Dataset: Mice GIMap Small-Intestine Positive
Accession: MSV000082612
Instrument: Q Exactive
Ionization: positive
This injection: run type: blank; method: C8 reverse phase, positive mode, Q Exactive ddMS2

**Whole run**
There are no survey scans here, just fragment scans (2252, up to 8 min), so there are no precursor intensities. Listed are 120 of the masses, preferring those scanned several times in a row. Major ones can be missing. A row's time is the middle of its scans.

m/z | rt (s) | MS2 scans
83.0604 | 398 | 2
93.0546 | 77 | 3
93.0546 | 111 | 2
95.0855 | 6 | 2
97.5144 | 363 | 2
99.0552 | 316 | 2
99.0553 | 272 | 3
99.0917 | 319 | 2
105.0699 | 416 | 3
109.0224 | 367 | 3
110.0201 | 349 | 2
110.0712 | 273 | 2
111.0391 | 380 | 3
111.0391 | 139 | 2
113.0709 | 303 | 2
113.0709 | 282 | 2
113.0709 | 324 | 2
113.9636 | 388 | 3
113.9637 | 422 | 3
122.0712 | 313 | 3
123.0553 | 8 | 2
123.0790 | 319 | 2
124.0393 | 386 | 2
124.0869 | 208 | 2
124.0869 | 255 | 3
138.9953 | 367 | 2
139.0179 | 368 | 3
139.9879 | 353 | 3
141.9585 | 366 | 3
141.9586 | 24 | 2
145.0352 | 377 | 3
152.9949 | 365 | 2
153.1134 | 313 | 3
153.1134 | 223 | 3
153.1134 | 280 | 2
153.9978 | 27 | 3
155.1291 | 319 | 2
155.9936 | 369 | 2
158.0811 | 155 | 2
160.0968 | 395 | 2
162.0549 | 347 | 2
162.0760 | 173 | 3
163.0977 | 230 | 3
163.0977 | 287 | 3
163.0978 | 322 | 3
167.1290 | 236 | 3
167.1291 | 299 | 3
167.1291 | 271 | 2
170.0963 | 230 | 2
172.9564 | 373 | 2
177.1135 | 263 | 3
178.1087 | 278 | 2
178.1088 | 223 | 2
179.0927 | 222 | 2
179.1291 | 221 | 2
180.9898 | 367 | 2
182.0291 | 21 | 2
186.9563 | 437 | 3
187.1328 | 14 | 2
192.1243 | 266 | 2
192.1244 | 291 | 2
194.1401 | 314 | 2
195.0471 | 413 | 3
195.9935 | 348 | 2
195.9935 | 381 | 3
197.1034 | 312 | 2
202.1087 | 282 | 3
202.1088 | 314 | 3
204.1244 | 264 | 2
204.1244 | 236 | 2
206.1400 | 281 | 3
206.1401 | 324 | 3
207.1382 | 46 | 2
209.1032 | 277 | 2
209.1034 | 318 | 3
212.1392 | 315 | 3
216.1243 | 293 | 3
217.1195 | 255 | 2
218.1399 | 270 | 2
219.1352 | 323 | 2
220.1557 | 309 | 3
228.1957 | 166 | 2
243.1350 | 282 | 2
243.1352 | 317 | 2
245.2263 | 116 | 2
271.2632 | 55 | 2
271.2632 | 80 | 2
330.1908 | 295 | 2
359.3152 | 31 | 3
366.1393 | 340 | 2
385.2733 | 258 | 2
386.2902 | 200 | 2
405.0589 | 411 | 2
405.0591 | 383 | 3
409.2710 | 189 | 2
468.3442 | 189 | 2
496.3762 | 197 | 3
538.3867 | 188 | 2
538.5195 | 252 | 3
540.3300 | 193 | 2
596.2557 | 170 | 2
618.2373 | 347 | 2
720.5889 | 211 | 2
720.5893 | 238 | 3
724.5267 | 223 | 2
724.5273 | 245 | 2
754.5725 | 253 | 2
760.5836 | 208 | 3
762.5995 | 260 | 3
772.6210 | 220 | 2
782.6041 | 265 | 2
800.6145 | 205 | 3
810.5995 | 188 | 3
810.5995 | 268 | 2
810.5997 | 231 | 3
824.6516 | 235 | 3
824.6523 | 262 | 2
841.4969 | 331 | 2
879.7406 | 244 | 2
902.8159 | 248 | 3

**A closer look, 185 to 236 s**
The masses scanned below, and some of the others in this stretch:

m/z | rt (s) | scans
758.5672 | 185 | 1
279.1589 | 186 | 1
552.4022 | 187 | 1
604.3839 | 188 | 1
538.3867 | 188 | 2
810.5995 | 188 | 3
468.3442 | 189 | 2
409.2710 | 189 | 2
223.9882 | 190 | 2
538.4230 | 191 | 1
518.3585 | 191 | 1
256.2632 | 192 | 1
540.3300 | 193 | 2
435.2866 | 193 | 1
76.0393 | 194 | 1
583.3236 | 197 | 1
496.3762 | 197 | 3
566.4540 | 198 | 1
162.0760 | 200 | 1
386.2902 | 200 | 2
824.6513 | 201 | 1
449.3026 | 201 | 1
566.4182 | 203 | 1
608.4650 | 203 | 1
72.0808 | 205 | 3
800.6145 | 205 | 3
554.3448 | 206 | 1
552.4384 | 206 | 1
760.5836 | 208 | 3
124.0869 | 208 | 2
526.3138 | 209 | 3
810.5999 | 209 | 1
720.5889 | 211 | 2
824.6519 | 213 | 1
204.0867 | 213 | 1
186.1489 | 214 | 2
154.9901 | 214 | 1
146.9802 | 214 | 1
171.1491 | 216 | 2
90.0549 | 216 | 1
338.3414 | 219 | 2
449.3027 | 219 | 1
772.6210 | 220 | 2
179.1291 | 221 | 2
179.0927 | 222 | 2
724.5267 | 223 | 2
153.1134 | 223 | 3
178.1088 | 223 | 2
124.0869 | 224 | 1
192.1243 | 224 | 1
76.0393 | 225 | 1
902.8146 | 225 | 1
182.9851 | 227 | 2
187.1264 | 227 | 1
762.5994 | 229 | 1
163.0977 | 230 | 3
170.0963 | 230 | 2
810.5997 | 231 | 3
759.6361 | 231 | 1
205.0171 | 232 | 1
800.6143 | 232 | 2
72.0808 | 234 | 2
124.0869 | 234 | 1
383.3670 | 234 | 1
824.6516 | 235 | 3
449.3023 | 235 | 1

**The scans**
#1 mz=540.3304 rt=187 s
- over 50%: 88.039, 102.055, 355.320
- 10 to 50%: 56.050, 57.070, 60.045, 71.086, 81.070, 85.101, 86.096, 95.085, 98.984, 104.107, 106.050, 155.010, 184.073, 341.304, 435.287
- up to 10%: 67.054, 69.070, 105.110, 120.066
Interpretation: Likely the lipid LPS 19:0 (C25H50NO9P, [M+H]+).
Fragment ions: 56.050: C3H6N+ | 57.070: C4H9+ | 60.045: C2H6NO+ | 67.054: C5H7+ | 69.070: C5H9+ | 71.086: C5H11+ | 81.070: C6H9+ | 85.101: C6H13+ | 86.096: C5H12N+ | 88.039: C3H6NO2+ | 95.085: C7H11+ | 98.984: H4O4P+ | 102.055: C4H8NO2+ | 104.107: C5H14NO+ | 106.050: C3H8NO3+ | 120.066: C4H10NO3+ | 155.010: C3H8O5P+ | 184.073: C5H15NO4P+ | 341.304: C21H41O3+ | 355.320: C22H43O3+ | 435.287: C22H44O6P+

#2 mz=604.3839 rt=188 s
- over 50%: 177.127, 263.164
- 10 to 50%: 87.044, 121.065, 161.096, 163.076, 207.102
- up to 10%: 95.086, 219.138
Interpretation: [M+NH4]+ of C34H50O8, probably Cc1cc(CCC(=O)OCCOCCOCCOC(=O)CCc2cc(C)c(O)c(C(C)(C)C)c2)cc(C(C)(C)C)c1O.
Fragment ions: 87.044: C4H7O2+ | 95.086: C7H11+ | 121.065: C8H9O+ | 161.096: C11H13O+ | 163.076: C10H11O2+ | 177.127: C12H17O+ | 207.102: C12H15O3+ | 219.138: C14H19O2+ | 263.164: C16H23O3+
Candidates for C34H50O8 [M+NH4]+, with the chance of each: Cc1cc(CCC(=O)OCCOCCOCCOC(=O)CCc2cc(C)c(O)c(C(C)(C)C)c2)cc(C(C)(C)C)c1O, p=0.84 | other, p=0.16

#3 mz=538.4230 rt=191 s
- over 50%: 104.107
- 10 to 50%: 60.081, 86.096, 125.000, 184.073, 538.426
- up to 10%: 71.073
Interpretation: Ion C28H61NO6P+, likely [M+H]+ of C28H60NO6P; structure open.
Fragment ions: 60.081: C3H10N+ | 86.096: C5H12N+ | 104.107: C5H14NO+ | 125.000: C2H6O4P+ | 184.073: C5H15NO4P+ | 538.426: C28H61NO6P+ precursor

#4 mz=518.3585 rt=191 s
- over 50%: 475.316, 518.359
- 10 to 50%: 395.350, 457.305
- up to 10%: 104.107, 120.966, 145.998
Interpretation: A weak lead: LPE O-20:0, C25H54NO6P, [M+Na]+.
Fragment ions: 104.107: C5H14NO+ | 145.998: C2H6NNaO3P+ | 395.350: C23H48NaO3+ | 457.305: C23H47NaO5P+ | 475.316: C23H49NaO6P+ | 518.359: C25H54NNaO6P+ precursor

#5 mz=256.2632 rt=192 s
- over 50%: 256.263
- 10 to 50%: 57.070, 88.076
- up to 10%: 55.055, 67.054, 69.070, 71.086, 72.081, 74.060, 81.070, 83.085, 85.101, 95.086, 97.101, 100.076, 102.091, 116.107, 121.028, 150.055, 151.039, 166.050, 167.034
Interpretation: [M+H]+ of C16H33NO; probably Palmitamide, CCCCCCCCCCCCCCCC(N)=O or a near isomer.
Fragment ions: 55.055: C4H7+ | 57.070: C4H9+ | 67.054: C5H7+ | 69.070: C5H9+ | 71.086: C5H11+ | 72.081: C4H10N+ | 74.060: C3H8NO+ | 81.070: C6H9+ | 83.085: C6H11+ | 85.101: C6H13+ | 88.076: C4H10NO+ | 95.086: C7H11+ | 97.101: C7H13+ | 100.076: C5H10NO+ | 102.091: C5H12NO+ | 116.107: C6H14NO+ | 256.263: C16H34NO+ precursor
Candidates for C16H33NO [M+H]+, with the chance of each: Palmitamide, CCCCCCCCCCCCCCCC(N)=O, p=0.30 | other, p=0.70

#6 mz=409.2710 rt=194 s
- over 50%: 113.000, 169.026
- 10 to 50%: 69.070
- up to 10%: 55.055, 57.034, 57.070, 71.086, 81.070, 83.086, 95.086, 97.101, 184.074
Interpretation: Ion C20H42O6P+, likely [M+H]+ of C20H41O6P; structure open.
Fragment ions: 55.055: C4H7+ | 57.034: C3H5O+ | 57.070: C4H9+ | 69.070: C5H9+ | 71.086: C5H11+ | 81.070: C6H9+ | 83.086: C6H11+ | 95.086: C7H11+ | 97.101: C7H13+ | 113.000: CH6O4P+ | 169.026: C4H10O5P+
Candidates for C20H41O6P [M+H]+, with the chance of each: CCCCCCCCCCCCCCCC1OCC(COP(=O)(O)OC)O1 (in silico), p=0.19 | other, p=0.81

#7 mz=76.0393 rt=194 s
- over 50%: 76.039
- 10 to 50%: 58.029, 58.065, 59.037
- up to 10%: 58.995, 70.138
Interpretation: Ion C2H6NO2+, likely [M+H]+ of C2H5NO2; structure open.
Fragment ions: 58.029: C2H4NO+ | 76.039: C2H6NO2+ precursor
Candidates for C2H5NO2 [M+H]+, with the chance of each: aci-nitroethane, CC=[N+]([O-])O, p=0.22 | Acetohydroxamic acid, CC(=O)NO, p=0.11 | N-hydroxy-N-methylformamide, CN(O)C=O, p=0.04 | N-methoxymethanimine oxide, C=[N+]([O-])OC, p=0.03 | other, p=0.60

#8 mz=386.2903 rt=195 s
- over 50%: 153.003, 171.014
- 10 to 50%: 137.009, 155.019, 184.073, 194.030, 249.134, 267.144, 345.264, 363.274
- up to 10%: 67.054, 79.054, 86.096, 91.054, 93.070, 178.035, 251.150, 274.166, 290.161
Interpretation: Low-mass fragments fit 91.054 C7H7+, 79.054 C6H7+, 67.054 C5H7+. No formula scored well. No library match.

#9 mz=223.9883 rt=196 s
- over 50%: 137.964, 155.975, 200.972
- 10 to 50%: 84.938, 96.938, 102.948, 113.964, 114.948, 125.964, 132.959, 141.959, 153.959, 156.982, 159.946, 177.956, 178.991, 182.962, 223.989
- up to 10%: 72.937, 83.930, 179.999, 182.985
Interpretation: Reads as inorganic or metal-containing ion. This scan alone may not settle the call.

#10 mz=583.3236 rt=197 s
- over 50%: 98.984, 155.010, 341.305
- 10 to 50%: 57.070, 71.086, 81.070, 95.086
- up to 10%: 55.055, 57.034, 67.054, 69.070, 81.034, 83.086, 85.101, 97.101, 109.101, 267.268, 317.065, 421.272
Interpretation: Likely the lipid LPI 18:0 (C27H53O12P, [M+H-H2O]+).
Fragment ions: 55.055: C4H7+ | 57.034: C3H5O+ | 57.070: C4H9+ | 67.054: C5H7+ | 69.070: C5H9+ | 71.086: C5H11+ | 81.034: C5H5O+ | 81.070: C6H9+ | 83.086: C6H11+ | 85.101: C6H13+ | 95.086: C7H11+ | 97.101: C7H13+ | 98.984: H4O4P+ | 109.101: C8H13+ | 155.010: C3H8O5P+ | 267.268: C18H35O+ | 341.305: C21H41O3+ | 421.272: C21H42O6P+

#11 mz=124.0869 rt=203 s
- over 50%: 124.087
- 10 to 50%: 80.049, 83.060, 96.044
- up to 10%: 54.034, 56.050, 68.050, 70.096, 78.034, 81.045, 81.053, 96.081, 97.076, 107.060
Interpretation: The ion is C6H10N3+.
Fragment ions: 54.034: C3H4N+ | 56.050: C3H6N+ | 68.050: C4H6N+ | 78.034: C5H4N+ | 80.049: C5H6N+ | 81.045: C4H5N2+ | 83.060: C4H7N2+ | 97.076: C5H9N2+ | 107.060: C6H7N2+ | 124.087: C6H10N3+ precursor

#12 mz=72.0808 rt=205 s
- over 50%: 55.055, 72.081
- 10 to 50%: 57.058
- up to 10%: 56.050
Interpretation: The ion is C4H10N+.
Fragment ions: 55.055: C4H7+ | 56.050: C3H6N+ | 72.081: C4H10N+ precursor

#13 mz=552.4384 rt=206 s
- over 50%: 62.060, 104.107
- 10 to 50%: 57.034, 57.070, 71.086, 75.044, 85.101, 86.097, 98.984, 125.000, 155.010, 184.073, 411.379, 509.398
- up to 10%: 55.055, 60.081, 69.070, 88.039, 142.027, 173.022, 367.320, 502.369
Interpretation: A weak lead: LPE O-24:0, C29H62NO6P, [M+H]+.
Fragment ions: 55.055: C4H7+ | 57.034: C3H5O+ | 57.070: C4H9+ | 60.081: C3H10N+ | 62.060: C2H8NO+ | 69.070: C5H9+ | 71.086: C5H11+ | 75.044: C3H7O2+ | 85.101: C6H13+ | 86.097: C5H12N+ | 88.039: C3H6NO2+ | 98.984: H4O4P+ | 104.107: C5H14NO+ | 125.000: C2H6O4P+ | 142.027: C2H9NO4P+ | 155.010: C3H8O5P+ | 173.022: C3H10O6P+ | 184.073: C5H15NO4P+

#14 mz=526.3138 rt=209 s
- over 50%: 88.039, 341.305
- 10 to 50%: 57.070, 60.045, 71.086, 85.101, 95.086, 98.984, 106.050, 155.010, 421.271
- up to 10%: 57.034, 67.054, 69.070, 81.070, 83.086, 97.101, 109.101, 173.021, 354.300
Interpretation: A weak lead: LPS 18:0, C24H48NO9P, [M+H]+.
Fragment ions: 57.034: C3H5O+ | 57.070: C4H9+ | 60.045: C2H6NO+ | 67.054: C5H7+ | 69.070: C5H9+ | 71.086: C5H11+ | 81.070: C6H9+ | 83.086: C6H11+ | 85.101: C6H13+ | 88.039: C3H6NO2+ | 95.086: C7H11+ | 97.101: C7H13+ | 98.984: H4O4P+ | 106.050: C3H8NO3+ | 109.101: C8H13+ | 155.010: C3H8O5P+ | 173.021: C3H10O6P+ | 341.305: C21H41O3+ | 354.300: C21H40NO3+ | 421.271: C21H42O6P+

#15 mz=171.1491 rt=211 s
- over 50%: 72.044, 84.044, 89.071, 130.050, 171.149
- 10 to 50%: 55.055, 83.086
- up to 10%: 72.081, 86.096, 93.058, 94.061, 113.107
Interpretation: Best ion formula, uncertain: C9H19N2O+.
Fragment ions: 55.055: C4H7+ | 72.044: C3H6NO+ | 72.081: C4H10N+ | 83.086: C6H11+ | 84.044: C4H6NO+ | 86.096: C5H12N+ | 89.071: C3H9N2O+ | 113.107: C6H13N2+ | 171.149: C9H19N2O+ precursor

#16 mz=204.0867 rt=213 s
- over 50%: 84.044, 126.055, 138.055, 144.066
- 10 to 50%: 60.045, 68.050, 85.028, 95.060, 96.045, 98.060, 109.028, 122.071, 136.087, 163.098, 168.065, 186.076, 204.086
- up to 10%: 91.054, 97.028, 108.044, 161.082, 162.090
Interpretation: [M+H-H2O]+ of C8H15NO6; probably N-acetylglucosamine, CC(=O)NC1C(O)OC(CO)C(O)C1O or a near isomer. Class: Organooxygen compounds.
Fragment ions: 60.045: C2H6NO+ | 68.050: C4H6N+ | 84.044: C4H6NO+ | 85.028: C4H5O2+ | 91.054: C7H7+ | 96.045: C5H6NO+ | 97.028: C5H5O2+ | 98.060: C5H8NO+ | 108.044: C6H6NO+ | 109.028: C6H5O2+ | 126.055: C6H8NO2+ | 138.055: C7H8NO2+ | 144.066: C6H10NO3+ | 168.065: C8H10NO3+ | 186.076: C8H12NO4+ | 204.086: C8H14NO5+ precursor
Candidates for C8H15NO6 [M+H-H2O]+, with the chance of each: N-acetylglucosamine, CC(=O)NC1C(O)OC(CO)C(O)C1O, p=0.25 | N-Acetyl-D-Mannosamine, CC(=O)NC(C=O)C(O)C(O)C(O)CO, p=0.05 | other, p=0.70

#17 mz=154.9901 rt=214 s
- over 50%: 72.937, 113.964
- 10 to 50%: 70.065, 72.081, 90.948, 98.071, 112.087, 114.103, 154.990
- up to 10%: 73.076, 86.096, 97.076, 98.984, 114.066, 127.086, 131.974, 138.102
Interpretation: Likely iron adduct ion: FeC4H7N2O+. This scan alone may not settle the call.

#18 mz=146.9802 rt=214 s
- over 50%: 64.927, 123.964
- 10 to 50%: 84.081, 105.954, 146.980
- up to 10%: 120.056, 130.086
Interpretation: Reads as inorganic or metal-containing ion.

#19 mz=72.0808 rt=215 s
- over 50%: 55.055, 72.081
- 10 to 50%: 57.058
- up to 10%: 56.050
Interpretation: The ion is C4H10N+.
Fragment ions: 55.055: C4H7+ | 56.050: C3H6N+ | 72.081: C4H10N+ precursor

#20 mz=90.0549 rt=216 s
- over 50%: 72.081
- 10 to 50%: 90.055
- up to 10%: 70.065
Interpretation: The ion is C3H8NO2+. Much of the strong signal is not assigned to this ion.

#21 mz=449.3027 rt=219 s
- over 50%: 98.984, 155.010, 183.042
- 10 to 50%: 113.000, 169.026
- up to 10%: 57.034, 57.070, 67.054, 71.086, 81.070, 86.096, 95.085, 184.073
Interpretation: Best ion formula, uncertain: C23H46O6P+. This ion alone may not settle the call.
Fragment ions: 57.034: C3H5O+ | 57.070: C4H9+ | 67.054: C5H7+ | 71.086: C5H11+ | 81.070: C6H9+ | 95.085: C7H11+ | 98.984: H4O4P+ | 113.000: CH6O4P+ | 155.010: C3H8O5P+ | 169.026: C4H10O5P+ | 183.042: C5H12O5P+

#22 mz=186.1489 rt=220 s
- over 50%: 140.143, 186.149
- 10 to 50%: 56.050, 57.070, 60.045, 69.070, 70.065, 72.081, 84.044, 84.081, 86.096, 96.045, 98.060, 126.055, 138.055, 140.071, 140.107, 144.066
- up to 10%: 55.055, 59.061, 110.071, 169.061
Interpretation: Ion C10H20NO2+, likely [M+H]+ of C10H19NO2; structure open.
Fragment ions: 55.055: C4H7+ | 56.050: C3H6N+ | 57.070: C4H9+ | 60.045: C2H6NO+ | 69.070: C5H9+ | 70.065: C4H8N+ | 72.081: C4H10N+ | 84.044: C4H6NO+ | 84.081: C5H10N+ | 86.096: C5H12N+ | 96.045: C5H6NO+ | 98.060: C5H8NO+ | 140.107: C8H14NO+ | 140.143: C9H18N+ | 186.149: C10H20NO2+ precursor
Candidates for C10H19NO2 [M+H]+, with the chance of each: 3-methyl-2-(pent-4-enylamino)butanoic acid, C=CCCCNC(C(=O)O)C(C)C, p=0.06 | 2-(cyclopentylamino)-3-methylbutanoic acid, CC(C)C(NC1CCCC1)C(=O)O, p=0.05 | 3-methyl-2-(3-methylbut-2-enylamino)butanoic acid, CC(C)=CCNC(C(=O)O)C(C)C, p=0.04 | other, p=0.85

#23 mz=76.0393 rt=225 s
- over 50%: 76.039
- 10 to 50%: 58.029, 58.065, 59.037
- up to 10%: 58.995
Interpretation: Ion C2H6NO2+, likely [M+H]+ of C2H5NO2; structure open.
Fragment ions: 58.029: C2H4NO+ | 76.039: C2H6NO2+ precursor
Candidates for C2H5NO2 [M+H]+, with the chance of each: aci-nitroethane, CC=[N+]([O-])O, p=0.22 | Acetohydroxamic acid, CC(=O)NO, p=0.11 | N-hydroxy-N-methylformamide, CN(O)C=O, p=0.04 | N-methoxymethanimine oxide, C=[N+]([O-])OC, p=0.03 | other, p=0.60

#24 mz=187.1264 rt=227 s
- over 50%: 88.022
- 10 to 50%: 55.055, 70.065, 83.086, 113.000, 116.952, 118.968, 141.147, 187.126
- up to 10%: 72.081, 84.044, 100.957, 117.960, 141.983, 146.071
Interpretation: [M+H]+ of C9H18N2S; best candidate, uncertain: 3-cyclohexyl-1,1-dimethylthiourea, CN(C)C(=S)NC1CCCCC1.
Fragment ions: 55.055: C4H7+ | 70.065: C4H8N+ | 72.081: C4H10N+ | 83.086: C6H11+ | 88.022: C3H6NS+ | 187.126: C9H19N2S+ precursor
Candidates for C9H18N2S [M+H]+, with the chance of each: 3-cyclohexyl-1,1-dimethylthiourea, CN(C)C(=S)NC1CCCCC1, p=0.53 | other, p=0.47

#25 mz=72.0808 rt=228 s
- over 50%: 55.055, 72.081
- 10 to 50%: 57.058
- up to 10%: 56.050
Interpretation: The ion is C4H10N+.
Fragment ions: 55.055: C4H7+ | 56.050: C3H6N+ | 72.081: C4H10N+ precursor

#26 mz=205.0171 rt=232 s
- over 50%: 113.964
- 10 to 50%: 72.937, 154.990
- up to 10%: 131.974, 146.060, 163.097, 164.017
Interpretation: Reads as inorganic or metal-containing ion.

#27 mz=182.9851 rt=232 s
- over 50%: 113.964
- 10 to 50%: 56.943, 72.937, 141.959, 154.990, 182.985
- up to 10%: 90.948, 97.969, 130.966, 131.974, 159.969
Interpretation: Reads as inorganic or metal-containing ion.

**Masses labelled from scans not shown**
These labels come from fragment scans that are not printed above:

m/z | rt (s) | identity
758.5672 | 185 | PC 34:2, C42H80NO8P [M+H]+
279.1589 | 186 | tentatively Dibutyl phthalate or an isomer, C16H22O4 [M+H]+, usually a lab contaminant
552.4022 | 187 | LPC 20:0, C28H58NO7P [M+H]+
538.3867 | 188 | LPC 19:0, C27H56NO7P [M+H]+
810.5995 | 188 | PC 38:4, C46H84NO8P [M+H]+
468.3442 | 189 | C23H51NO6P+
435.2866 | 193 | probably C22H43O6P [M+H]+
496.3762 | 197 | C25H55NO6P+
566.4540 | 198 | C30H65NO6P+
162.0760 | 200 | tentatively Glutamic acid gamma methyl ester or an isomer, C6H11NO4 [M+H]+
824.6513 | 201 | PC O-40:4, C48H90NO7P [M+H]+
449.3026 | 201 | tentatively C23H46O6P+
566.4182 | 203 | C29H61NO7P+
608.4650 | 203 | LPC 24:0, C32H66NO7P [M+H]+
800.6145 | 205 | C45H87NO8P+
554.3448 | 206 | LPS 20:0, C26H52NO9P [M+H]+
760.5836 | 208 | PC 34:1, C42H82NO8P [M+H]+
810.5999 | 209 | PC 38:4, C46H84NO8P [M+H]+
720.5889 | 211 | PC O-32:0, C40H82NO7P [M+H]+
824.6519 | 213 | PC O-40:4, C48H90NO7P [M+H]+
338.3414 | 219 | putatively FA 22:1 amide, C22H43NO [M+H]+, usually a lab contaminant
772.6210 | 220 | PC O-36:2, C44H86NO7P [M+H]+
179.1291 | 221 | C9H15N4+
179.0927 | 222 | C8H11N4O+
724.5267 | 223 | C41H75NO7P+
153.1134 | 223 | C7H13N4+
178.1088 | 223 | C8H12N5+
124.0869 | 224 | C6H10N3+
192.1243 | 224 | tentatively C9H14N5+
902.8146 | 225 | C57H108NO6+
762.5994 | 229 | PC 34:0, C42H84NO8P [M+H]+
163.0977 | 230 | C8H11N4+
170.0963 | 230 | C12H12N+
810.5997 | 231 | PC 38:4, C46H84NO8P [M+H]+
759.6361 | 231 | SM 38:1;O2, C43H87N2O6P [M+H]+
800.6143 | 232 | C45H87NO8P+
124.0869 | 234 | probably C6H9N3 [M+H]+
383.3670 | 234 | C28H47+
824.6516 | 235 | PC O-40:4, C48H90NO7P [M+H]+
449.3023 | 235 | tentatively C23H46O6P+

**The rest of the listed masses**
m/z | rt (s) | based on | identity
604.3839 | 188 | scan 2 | likely Cc1cc(CCC(=O)OCCOCCOCCOC(=O)CCc2cc(C)c(O)c(C(C)(C)C)c2)cc(C(C)(C)C)c1O, C34H50O8 [M+NH4]+, usually a lab contaminant
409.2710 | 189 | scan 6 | probably C20H41O6P [M+H]+
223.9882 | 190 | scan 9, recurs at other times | probably an inorganic or metal-containing ion (perhaps background, or a peak's tail)
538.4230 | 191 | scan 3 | probably C28H60NO6P [M+H]+
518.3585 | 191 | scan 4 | tentatively LPE O-20:0, C25H54NO6P [M+Na]+
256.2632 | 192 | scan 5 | likely Palmitamide or an isomer, C16H33NO [M+H]+, usually a lab contaminant
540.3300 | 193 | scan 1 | likely LPS 19:0, C25H50NO9P [M+H]+
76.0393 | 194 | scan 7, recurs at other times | probably C2H5NO2 [M+H]+ (perhaps background, or a peak's tail)
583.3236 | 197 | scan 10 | likely LPI 18:0, C27H53O12P [M+H-H2O]+
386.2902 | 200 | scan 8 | unknown
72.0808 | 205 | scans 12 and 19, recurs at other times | C4H10N+ (perhaps background, or a peak's tail)
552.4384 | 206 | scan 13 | tentatively LPE O-24:0, C29H62NO6P [M+H]+
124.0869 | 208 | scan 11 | C6H10N3+
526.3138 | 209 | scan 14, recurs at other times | tentatively LPS 18:0, C24H48NO9P [M+H]+ (perhaps background, or a peak's tail)
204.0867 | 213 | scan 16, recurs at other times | likely N-acetylglucosamine or an isomer, C8H15NO6 [M+H-H2O]+ (perhaps background, or a peak's tail)
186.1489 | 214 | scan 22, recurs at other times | probably C10H19NO2 [M+H]+ (perhaps background, or a peak's tail)
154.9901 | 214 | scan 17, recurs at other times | probably an iron adduct ion (perhaps background, or a peak's tail)
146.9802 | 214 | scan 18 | probably an inorganic or metal-containing ion
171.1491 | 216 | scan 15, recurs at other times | tentatively C9H19N2O+ (perhaps background, or a peak's tail)
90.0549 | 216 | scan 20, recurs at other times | probably C3H8NO2+ (the spectrum may be mixed) (perhaps background, or a peak's tail)
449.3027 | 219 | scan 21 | tentatively C23H46O6P+
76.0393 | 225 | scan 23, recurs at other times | probably C2H5NO2 [M+H]+ (perhaps background, or a peak's tail)
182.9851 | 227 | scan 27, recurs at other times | probably an inorganic or metal-containing ion (perhaps background, or a peak's tail)
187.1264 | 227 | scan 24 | tentatively 3-cyclohexyl-1,1-dimethylthiourea, C9H18N2S [M+H]+
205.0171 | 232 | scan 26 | probably an inorganic or metal-containing ion
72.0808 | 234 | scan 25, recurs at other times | C4H10N+ (perhaps background, or a peak's tail)